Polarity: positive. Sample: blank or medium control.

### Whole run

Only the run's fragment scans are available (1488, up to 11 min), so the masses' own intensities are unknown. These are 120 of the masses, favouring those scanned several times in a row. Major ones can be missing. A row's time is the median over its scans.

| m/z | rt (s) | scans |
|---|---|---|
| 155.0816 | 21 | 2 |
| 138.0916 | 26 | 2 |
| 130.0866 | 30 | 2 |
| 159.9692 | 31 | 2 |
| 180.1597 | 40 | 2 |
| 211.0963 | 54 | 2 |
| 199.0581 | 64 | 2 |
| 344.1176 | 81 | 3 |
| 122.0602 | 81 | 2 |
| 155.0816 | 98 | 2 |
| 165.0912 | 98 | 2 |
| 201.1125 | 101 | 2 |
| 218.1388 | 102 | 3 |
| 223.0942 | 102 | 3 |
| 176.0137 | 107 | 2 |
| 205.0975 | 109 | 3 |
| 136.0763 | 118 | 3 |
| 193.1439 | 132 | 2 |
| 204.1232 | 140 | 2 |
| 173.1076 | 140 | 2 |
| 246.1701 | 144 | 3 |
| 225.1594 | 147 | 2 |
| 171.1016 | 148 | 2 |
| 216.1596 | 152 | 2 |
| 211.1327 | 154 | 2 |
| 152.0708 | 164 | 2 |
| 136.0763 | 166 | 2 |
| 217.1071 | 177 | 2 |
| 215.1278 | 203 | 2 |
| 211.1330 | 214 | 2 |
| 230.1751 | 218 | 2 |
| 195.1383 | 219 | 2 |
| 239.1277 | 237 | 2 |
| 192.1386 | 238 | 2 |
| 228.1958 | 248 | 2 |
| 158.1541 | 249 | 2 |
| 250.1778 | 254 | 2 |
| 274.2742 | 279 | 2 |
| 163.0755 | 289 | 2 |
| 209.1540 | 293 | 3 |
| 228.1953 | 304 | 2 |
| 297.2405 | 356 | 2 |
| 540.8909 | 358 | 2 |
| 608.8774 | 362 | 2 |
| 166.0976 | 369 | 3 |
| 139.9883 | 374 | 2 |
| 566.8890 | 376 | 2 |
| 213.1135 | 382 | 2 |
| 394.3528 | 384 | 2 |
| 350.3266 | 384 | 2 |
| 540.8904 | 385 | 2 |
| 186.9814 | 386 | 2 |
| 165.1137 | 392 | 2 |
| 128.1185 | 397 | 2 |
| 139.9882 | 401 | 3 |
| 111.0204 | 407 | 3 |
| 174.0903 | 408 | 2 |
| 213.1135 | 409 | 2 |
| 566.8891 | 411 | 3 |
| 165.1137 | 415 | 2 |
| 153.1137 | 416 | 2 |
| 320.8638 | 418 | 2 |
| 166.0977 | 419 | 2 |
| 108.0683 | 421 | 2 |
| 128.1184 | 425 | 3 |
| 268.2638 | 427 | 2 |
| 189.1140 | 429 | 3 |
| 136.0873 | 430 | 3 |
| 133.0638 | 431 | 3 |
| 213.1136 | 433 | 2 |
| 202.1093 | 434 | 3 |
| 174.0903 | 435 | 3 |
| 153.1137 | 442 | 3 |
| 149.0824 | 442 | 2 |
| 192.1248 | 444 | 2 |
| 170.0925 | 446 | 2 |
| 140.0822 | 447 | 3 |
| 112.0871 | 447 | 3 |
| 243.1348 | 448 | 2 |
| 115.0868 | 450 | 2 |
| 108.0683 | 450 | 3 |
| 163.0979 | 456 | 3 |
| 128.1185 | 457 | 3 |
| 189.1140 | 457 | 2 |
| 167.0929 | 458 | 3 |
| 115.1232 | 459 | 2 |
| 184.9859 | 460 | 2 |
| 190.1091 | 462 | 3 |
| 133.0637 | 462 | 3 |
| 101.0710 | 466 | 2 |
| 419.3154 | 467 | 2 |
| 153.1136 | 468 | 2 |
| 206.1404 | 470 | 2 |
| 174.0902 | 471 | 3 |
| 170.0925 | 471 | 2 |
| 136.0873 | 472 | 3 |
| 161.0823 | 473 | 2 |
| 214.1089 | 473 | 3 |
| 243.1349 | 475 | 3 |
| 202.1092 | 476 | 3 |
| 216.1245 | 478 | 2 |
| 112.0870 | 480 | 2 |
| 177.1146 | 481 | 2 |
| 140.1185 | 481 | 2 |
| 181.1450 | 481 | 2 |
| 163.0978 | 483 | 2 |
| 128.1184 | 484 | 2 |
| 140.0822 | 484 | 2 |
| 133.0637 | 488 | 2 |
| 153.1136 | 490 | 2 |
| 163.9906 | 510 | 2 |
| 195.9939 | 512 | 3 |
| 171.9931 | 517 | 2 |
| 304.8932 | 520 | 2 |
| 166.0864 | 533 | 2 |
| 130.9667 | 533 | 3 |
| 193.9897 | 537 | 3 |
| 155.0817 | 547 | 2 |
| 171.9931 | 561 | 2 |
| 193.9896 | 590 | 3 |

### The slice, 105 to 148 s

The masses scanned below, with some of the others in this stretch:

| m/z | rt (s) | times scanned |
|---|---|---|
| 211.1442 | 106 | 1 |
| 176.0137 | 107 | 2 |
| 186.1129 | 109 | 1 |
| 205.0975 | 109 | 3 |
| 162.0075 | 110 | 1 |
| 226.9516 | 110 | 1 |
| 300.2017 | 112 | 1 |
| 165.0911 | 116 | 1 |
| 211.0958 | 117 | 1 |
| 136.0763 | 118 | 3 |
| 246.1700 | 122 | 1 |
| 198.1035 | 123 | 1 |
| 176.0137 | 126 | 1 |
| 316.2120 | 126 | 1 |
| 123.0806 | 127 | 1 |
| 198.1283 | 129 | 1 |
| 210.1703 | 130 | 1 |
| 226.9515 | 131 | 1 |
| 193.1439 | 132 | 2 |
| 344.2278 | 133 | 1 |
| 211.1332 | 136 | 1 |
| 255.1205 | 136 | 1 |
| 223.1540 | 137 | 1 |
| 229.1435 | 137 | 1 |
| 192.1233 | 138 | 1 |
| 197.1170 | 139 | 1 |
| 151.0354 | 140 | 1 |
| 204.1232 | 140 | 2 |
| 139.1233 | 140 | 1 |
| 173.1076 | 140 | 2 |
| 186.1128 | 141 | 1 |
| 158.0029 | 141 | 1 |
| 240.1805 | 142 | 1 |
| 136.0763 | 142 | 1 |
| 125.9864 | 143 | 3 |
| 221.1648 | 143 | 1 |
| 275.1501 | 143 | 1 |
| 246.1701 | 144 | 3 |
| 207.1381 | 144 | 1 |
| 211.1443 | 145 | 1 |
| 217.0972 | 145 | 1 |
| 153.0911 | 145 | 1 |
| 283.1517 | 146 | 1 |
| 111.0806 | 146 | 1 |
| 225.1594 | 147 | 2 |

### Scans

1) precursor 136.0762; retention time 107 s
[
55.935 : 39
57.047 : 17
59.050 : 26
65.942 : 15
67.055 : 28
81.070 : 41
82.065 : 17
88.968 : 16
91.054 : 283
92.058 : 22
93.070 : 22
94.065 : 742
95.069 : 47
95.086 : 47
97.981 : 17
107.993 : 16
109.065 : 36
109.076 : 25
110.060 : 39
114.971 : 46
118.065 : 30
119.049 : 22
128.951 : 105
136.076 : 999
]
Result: Composition C8H10NO+; not identified further.
Peaks:
  m/z 136.076 C8H10NO+ precursor
  m/z 118.065 C8H8N+
  m/z 110.060 C6H8NO+
  m/z 109.065 C7H9O+
  m/z 94.065 C6H8N+
  m/z 91.054 C7H7+
  m/z 81.070 C6H9+

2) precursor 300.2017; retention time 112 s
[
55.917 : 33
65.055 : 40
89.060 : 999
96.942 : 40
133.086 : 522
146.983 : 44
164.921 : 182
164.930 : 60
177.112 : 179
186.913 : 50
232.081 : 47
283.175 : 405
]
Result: Hexaethylene glycol, OCCOCCOCCOCCOCCOCCO; C12H26O7, [M+NH4]+. No standard was run. Likely class: Organooxygen compounds.
Ranked candidates for C12H26O7 [M+NH4]+:
  Hexaethylene glycol, OCCOCCOCCOCCOCCOCCO, p=97%
  other, p=3%
Peaks:
  m/z 283.175 C12H27O7+
  m/z 133.086 C6H13O3+ from *CCOCCOCCO
  m/z 89.060 C4H9O2+ from *CCOCCO

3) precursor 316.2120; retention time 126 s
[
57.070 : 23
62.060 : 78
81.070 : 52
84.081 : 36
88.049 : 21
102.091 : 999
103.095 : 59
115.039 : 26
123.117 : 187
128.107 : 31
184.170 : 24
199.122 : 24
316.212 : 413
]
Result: Likely formula C16H29NO5 ([M+H]+, ion C16H30NO5+). Likely class: Fatty Acyls.
Ranked candidates for C16H29NO5 [M+H]+:
  COC(=O)CCC(=O)OCCN1C(C)(C)CC(O)CC1(C)C, p=11%
  CC1(C)CC(OC(=O)CCCC(=O)O)CC(C)(C)N1CCO (in silico), p=3%
  COC(=O)CCC(=O)OC1CC(C)(C)N(CCO)C(C)(C)C1 (in silico), p=3%
  other, p=83%
Peaks:
  m/z 316.212 C16H30NO5+ precursor
  m/z 123.117 C9H15+
  m/z 102.091 C5H12NO+
  m/z 81.070 C6H9+
  m/z 62.060 C2H8NO+

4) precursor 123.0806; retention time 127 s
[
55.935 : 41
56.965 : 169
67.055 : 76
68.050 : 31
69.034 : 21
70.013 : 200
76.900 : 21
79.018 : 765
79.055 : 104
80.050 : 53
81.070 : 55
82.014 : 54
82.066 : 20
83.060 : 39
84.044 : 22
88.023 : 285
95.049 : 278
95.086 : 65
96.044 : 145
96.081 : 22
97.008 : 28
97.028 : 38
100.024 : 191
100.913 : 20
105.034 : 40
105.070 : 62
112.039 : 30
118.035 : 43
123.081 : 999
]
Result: Likely formula C8H10O ([M+H]+, ion C8H11O+).
Peaks:
  m/z 123.081 C8H11O+ precursor
  m/z 105.070 C8H9+
  m/z 95.086 C7H11+
  m/z 95.049 C6H7O+
  m/z 81.070 C6H9+
  m/z 79.055 C6H7+
  m/z 79.018 C5H3O+
  m/z 67.055 C5H7+

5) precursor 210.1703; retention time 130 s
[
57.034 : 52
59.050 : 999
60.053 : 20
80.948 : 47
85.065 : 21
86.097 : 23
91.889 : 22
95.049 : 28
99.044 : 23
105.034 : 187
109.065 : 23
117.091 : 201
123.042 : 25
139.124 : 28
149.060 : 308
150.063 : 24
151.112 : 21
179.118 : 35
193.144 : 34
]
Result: Likely formula C9H20O4 ([M+NH4]+, ion C9H24NO4+). Likely class: Organooxygen compounds.
Ranked candidates for C9H20O4 [M+NH4]+:
  2-[2-(2-hydroxypropoxy)propoxy]propan-1-ol, CC(O)COC(C)COC(C)CO, p=8%
  3-[3-(3-hydroxypropoxy)propoxy]propan-1-ol, OCCCOCCCOCCCO, p=8%
  other, p=84%
Peaks:
  m/z 117.091 C6H13O2+
  m/z 59.050 C3H7O+
  m/z 57.034 C3H5O+

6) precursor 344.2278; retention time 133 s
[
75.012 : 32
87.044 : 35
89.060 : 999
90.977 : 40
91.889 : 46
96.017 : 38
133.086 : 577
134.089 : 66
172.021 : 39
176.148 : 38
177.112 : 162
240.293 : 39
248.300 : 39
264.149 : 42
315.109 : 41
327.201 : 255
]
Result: heptaethylene glycol, OCCOCCOCCOCCOCCOCCOCCO; C14H30O8, [M+NH4]+. No standard was run. Likely class: Organooxygen compounds.
Ranked candidates for C14H30O8 [M+NH4]+:
  heptaethylene glycol, OCCOCCOCCOCCOCCOCCOCCO, p=94%
  other, p=6%
Peaks:
  m/z 327.201 C14H31O8+
  m/z 177.112 C8H17O4+ from *CCOCCOCCOCCO
  m/z 133.086 C6H13O3+ from *CCOCCOCCO
  m/z 89.060 C4H9O2+ from *CCOCCO

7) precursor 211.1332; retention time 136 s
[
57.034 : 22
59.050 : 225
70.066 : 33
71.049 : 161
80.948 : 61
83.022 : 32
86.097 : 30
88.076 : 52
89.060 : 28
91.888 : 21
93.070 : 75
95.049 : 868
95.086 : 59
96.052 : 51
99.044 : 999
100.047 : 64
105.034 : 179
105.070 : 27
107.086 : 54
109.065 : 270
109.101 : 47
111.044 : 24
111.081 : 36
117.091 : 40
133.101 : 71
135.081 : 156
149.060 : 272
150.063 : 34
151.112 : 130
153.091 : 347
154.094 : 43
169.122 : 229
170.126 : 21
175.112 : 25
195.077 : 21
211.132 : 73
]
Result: Composition C12H19O3+; not identified further.
Peaks:
  m/z 211.132 C12H19O3+ precursor
  m/z 169.122 C10H17O2+
  m/z 153.091 C9H13O2+
  m/z 151.112 C10H15O+
  m/z 149.060 C9H9O2+
  m/z 135.081 C9H11O+
  m/z 133.101 C10H13+
  m/z 117.091 C6H13O2+
  m/z 109.101 C8H13+
  m/z 109.065 C7H9O+
  m/z 107.086 C8H11+
  m/z 105.034 C7H5O+
  m/z 99.044 C5H7O2+
  m/z 95.086 C7H11+
  m/z 95.049 C6H7O+
  m/z 93.070 C7H9+
  m/z 71.049 C4H7O+
  m/z 59.050 C3H7O+

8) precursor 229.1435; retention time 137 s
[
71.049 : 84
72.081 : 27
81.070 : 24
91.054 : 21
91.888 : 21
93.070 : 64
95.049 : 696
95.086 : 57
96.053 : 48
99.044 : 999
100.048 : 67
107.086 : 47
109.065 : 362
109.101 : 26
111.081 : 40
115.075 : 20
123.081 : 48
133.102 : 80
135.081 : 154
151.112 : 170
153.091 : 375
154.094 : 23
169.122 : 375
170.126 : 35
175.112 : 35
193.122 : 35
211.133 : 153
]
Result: Likely formula C12H20O4 ([M+H]+, ion C12H21O4+).
Peaks:
  m/z 211.133 C12H19O3+
  m/z 169.122 C10H17O2+
  m/z 153.091 C9H13O2+
  m/z 151.112 C10H15O+
  m/z 135.081 C9H11O+
  m/z 133.102 C10H13+
  m/z 123.081 C8H11O+
  m/z 109.065 C7H9O+
  m/z 107.086 C8H11+
  m/z 99.044 C5H7O2+
  m/z 95.086 C7H11+
  m/z 95.049 C6H7O+
  m/z 93.070 C7H9+
  m/z 71.049 C4H7O+

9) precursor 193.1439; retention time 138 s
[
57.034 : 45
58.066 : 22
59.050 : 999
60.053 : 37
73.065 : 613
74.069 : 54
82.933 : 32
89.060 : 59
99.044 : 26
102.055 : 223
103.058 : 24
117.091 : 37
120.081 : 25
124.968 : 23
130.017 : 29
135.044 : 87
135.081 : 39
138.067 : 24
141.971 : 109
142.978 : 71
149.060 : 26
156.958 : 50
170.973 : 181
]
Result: Elutes with scan 5, and the two masses fit one molecule, C9H20O4, as [M+NH4]+ there and [M+H]+ here. The ion is then C9H21O4+.
Peaks:
  m/z 89.060 C4H9O2+
  m/z 73.065 C4H9O+
  m/z 59.050 C3H7O+
  m/z 57.034 C3H5O+

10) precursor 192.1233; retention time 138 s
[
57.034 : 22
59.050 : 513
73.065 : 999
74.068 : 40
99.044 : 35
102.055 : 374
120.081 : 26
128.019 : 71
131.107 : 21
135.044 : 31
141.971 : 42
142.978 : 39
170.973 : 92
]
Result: Likely formula C8H17NO4 ([M+H]+, ion C8H18NO4+). Likely class: Carboxylic acids and derivatives.
Ranked candidates for C8H17NO4 [M+H]+:
  1-(1-methoxypropan-2-yloxy)propan-2-yl carbamate, COCC(C)OCC(C)OC(N)=O, p=14%
  2-(2-methoxypropoxy)propyl carbamate, COC(C)COC(C)COC(N)=O, p=3%
  other, p=83%
Peaks:
  m/z 102.055 C4H8NO2+
  m/z 73.065 C4H9O+
  m/z 59.050 C3H7O+

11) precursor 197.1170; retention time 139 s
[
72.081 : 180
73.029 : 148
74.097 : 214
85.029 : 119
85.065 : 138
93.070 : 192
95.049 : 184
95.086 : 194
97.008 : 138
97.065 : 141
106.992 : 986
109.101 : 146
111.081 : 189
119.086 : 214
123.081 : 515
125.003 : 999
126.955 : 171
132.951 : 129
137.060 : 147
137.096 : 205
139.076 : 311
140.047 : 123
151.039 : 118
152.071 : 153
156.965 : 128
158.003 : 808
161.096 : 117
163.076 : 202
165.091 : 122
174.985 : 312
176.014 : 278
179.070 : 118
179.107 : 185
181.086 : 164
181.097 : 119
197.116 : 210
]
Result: Likely formula C11H16O3 ([M+H]+, ion C11H17O3+). Some main peaks are unassigned, so the spectrum may be mixed.

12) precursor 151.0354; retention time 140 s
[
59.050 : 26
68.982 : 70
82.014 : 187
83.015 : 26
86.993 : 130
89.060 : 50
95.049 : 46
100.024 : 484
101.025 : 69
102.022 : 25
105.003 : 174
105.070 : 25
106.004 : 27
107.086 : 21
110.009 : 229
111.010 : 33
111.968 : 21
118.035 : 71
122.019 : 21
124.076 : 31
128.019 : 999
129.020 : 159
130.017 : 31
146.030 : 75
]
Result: Likely magnesium adduct ion: MgC5H7N2O2+.

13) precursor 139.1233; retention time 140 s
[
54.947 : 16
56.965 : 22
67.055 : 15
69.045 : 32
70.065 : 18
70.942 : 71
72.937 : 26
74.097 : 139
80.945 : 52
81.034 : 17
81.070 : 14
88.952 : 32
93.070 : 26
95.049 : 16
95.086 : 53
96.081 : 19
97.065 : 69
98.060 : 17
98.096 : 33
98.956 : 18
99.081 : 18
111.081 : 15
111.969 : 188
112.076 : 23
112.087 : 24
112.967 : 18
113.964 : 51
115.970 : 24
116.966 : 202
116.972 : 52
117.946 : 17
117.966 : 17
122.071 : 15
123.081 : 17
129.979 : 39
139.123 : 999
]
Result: Best ion formula, uncertain: C8H15N2+. The call may need more than this one scan.

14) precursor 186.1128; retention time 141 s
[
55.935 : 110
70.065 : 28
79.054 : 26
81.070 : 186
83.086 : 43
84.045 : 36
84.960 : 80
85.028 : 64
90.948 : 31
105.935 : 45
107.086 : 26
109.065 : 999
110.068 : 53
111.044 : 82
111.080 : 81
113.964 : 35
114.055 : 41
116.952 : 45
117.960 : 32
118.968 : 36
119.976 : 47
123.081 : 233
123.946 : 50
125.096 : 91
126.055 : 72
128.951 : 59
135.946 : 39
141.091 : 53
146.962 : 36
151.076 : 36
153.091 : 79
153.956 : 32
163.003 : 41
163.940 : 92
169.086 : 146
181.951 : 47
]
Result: Best ion formula, uncertain: C9H16NO3+.
Peaks:
  m/z 169.086 C9H13O3+
  m/z 141.091 C8H13O2+
  m/z 125.096 C8H13O+
  m/z 123.081 C8H11O+
  m/z 111.080 C7H11O+
  m/z 111.044 C6H7O2+
  m/z 109.065 C7H9O+
  m/z 85.028 C4H5O2+
  m/z 83.086 C6H11+
  m/z 81.070 C6H9+

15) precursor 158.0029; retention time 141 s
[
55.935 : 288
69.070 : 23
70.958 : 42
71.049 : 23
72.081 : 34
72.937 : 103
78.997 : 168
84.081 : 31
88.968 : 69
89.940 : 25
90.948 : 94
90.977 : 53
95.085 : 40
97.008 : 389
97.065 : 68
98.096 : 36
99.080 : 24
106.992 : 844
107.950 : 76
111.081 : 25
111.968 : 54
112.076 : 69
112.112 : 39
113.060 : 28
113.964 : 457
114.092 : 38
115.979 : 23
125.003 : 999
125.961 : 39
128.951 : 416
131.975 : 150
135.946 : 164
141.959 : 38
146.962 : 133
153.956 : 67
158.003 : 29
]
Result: Likely iron adduct ion: FeC5H10O2+.

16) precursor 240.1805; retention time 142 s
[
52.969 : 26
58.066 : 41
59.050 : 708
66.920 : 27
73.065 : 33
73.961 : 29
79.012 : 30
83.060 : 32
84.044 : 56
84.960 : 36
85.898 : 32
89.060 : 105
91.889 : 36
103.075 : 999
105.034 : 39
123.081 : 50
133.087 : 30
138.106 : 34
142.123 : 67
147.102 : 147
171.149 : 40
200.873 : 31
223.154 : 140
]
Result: Tetraglyme, COCCOCCOCCOCCOC; C10H22O5, [M+NH4]+. No standard was run. Likely class: Organooxygen compounds.
Ranked candidates for C10H22O5 [M+NH4]+:
  Tetraglyme, COCCOCCOCCOCCOC, p=96%
  other, p=4%
Peaks:
  m/z 223.154 C10H23O5+
  m/z 147.102 C7H15O3+ from *CCOCCOCCOC
  m/z 123.081 C8H11O+
  m/z 103.075 C5H11O2+ from *CCOCCOC
  m/z 89.060 C4H9O2+ from *COCCOC
  m/z 59.050 C3H7O+

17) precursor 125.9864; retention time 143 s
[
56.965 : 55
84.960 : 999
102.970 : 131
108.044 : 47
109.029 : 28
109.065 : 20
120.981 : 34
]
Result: Likely calcium adduct ion: CaC3H4NO2+.

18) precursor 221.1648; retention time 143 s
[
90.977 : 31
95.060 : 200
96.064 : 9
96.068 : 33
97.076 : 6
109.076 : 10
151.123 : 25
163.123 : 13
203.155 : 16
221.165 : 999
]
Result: Likely formula C13H20N2O ([M+H]+, ion C13H21N2O+).
Peaks:
  m/z 221.165 C13H21N2O+ precursor
  m/z 203.155 C13H19N2+
  m/z 163.123 C10H15N2+
  m/z 151.123 C9H15N2+
  m/z 109.076 C6H9N2+
  m/z 95.060 C5H7N2+

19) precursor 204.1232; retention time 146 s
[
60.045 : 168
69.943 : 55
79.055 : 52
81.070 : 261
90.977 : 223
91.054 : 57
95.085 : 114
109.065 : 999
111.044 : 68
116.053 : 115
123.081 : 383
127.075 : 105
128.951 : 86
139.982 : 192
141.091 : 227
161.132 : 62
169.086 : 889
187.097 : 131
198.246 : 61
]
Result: Composition C9H18NO4+; not identified further.
Peaks:
  m/z 187.097 C9H15O4+
  m/z 169.086 C9H13O3+
  m/z 141.091 C8H13O2+
  m/z 127.075 C7H11O2+
  m/z 123.081 C8H11O+
  m/z 111.044 C6H7O2+
  m/z 109.065 C7H9O+
  m/z 95.085 C7H11+
  m/z 91.054 C7H7+
  m/z 81.070 C6H9+
  m/z 79.055 C6H7+

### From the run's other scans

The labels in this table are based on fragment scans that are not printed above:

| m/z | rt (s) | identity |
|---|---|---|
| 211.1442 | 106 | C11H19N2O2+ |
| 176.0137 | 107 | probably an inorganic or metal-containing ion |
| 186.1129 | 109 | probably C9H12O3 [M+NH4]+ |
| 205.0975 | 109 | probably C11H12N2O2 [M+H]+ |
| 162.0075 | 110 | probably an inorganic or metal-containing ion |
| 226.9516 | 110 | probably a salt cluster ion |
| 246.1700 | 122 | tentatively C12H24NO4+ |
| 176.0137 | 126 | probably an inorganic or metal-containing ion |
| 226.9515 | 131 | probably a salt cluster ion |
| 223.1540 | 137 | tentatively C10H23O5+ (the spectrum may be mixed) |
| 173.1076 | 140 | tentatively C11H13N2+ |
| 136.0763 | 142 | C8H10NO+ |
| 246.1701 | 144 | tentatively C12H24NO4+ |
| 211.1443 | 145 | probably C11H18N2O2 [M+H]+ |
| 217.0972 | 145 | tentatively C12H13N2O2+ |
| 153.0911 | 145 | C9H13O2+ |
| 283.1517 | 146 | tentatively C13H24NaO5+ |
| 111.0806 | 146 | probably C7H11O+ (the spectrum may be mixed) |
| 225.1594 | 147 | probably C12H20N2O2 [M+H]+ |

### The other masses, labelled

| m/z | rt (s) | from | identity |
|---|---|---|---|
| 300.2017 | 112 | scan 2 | Hexaethylene glycol, C12H26O7 [M+NH4]+, usually a lab contaminant |
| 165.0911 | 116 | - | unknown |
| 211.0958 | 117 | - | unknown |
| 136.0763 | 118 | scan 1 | C8H10NO+ |
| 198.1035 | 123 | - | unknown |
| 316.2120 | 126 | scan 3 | probably C16H29NO5 [M+H]+ |
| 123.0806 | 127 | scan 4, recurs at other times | probably C8H10O [M+H]+ (perhaps background, or a peak's tail) |
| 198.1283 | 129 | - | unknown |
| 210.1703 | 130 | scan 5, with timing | probably [M+NH4]+ of the molecule that gives 193.1439 (C9H20O4) |
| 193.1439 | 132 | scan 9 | probably C9H20O4 [M+H]+ |
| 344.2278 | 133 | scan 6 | heptaethylene glycol, C14H30O8 [M+NH4]+, usually a lab contaminant |
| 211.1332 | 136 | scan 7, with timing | probably [M+H-H2O]+ of the molecule that gives 229.1435 (C12H20O4) |
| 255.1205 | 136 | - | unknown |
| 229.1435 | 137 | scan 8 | probably C12H20O4 [M+H]+ |
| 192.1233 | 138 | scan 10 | probably C8H17NO4 [M+H]+ |
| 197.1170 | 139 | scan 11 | probably C11H16O3 [M+H]+ (the spectrum may be mixed) |
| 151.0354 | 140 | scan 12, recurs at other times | probably a magnesium adduct ion (perhaps background, or a peak's tail) |
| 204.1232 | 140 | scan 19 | C9H18NO4+ |
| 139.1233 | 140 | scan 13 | tentatively C8H15N2+ |
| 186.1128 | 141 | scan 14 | tentatively C9H16NO3+ |
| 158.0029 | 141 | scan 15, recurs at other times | probably an iron adduct ion (perhaps background, or a peak's tail) |
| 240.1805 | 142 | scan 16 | Tetraglyme, C10H22O5 [M+NH4]+, usually a lab contaminant |
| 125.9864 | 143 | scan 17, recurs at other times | probably a calcium adduct ion (perhaps background, or a peak's tail) |
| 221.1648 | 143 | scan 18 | probably C13H20N2O [M+H]+ |
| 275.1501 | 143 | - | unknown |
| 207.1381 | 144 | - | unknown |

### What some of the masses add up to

- At 132 s, 2 masses probably come from one molecule, C9H20O4: 193.1439 [M+H]+ and 210.1703 [M+NH4]+.
- At 137 s, 2 masses probably come from one molecule, C12H20O4: 229.1435 [M+H]+ and 211.1332 [M+H-H2O]+.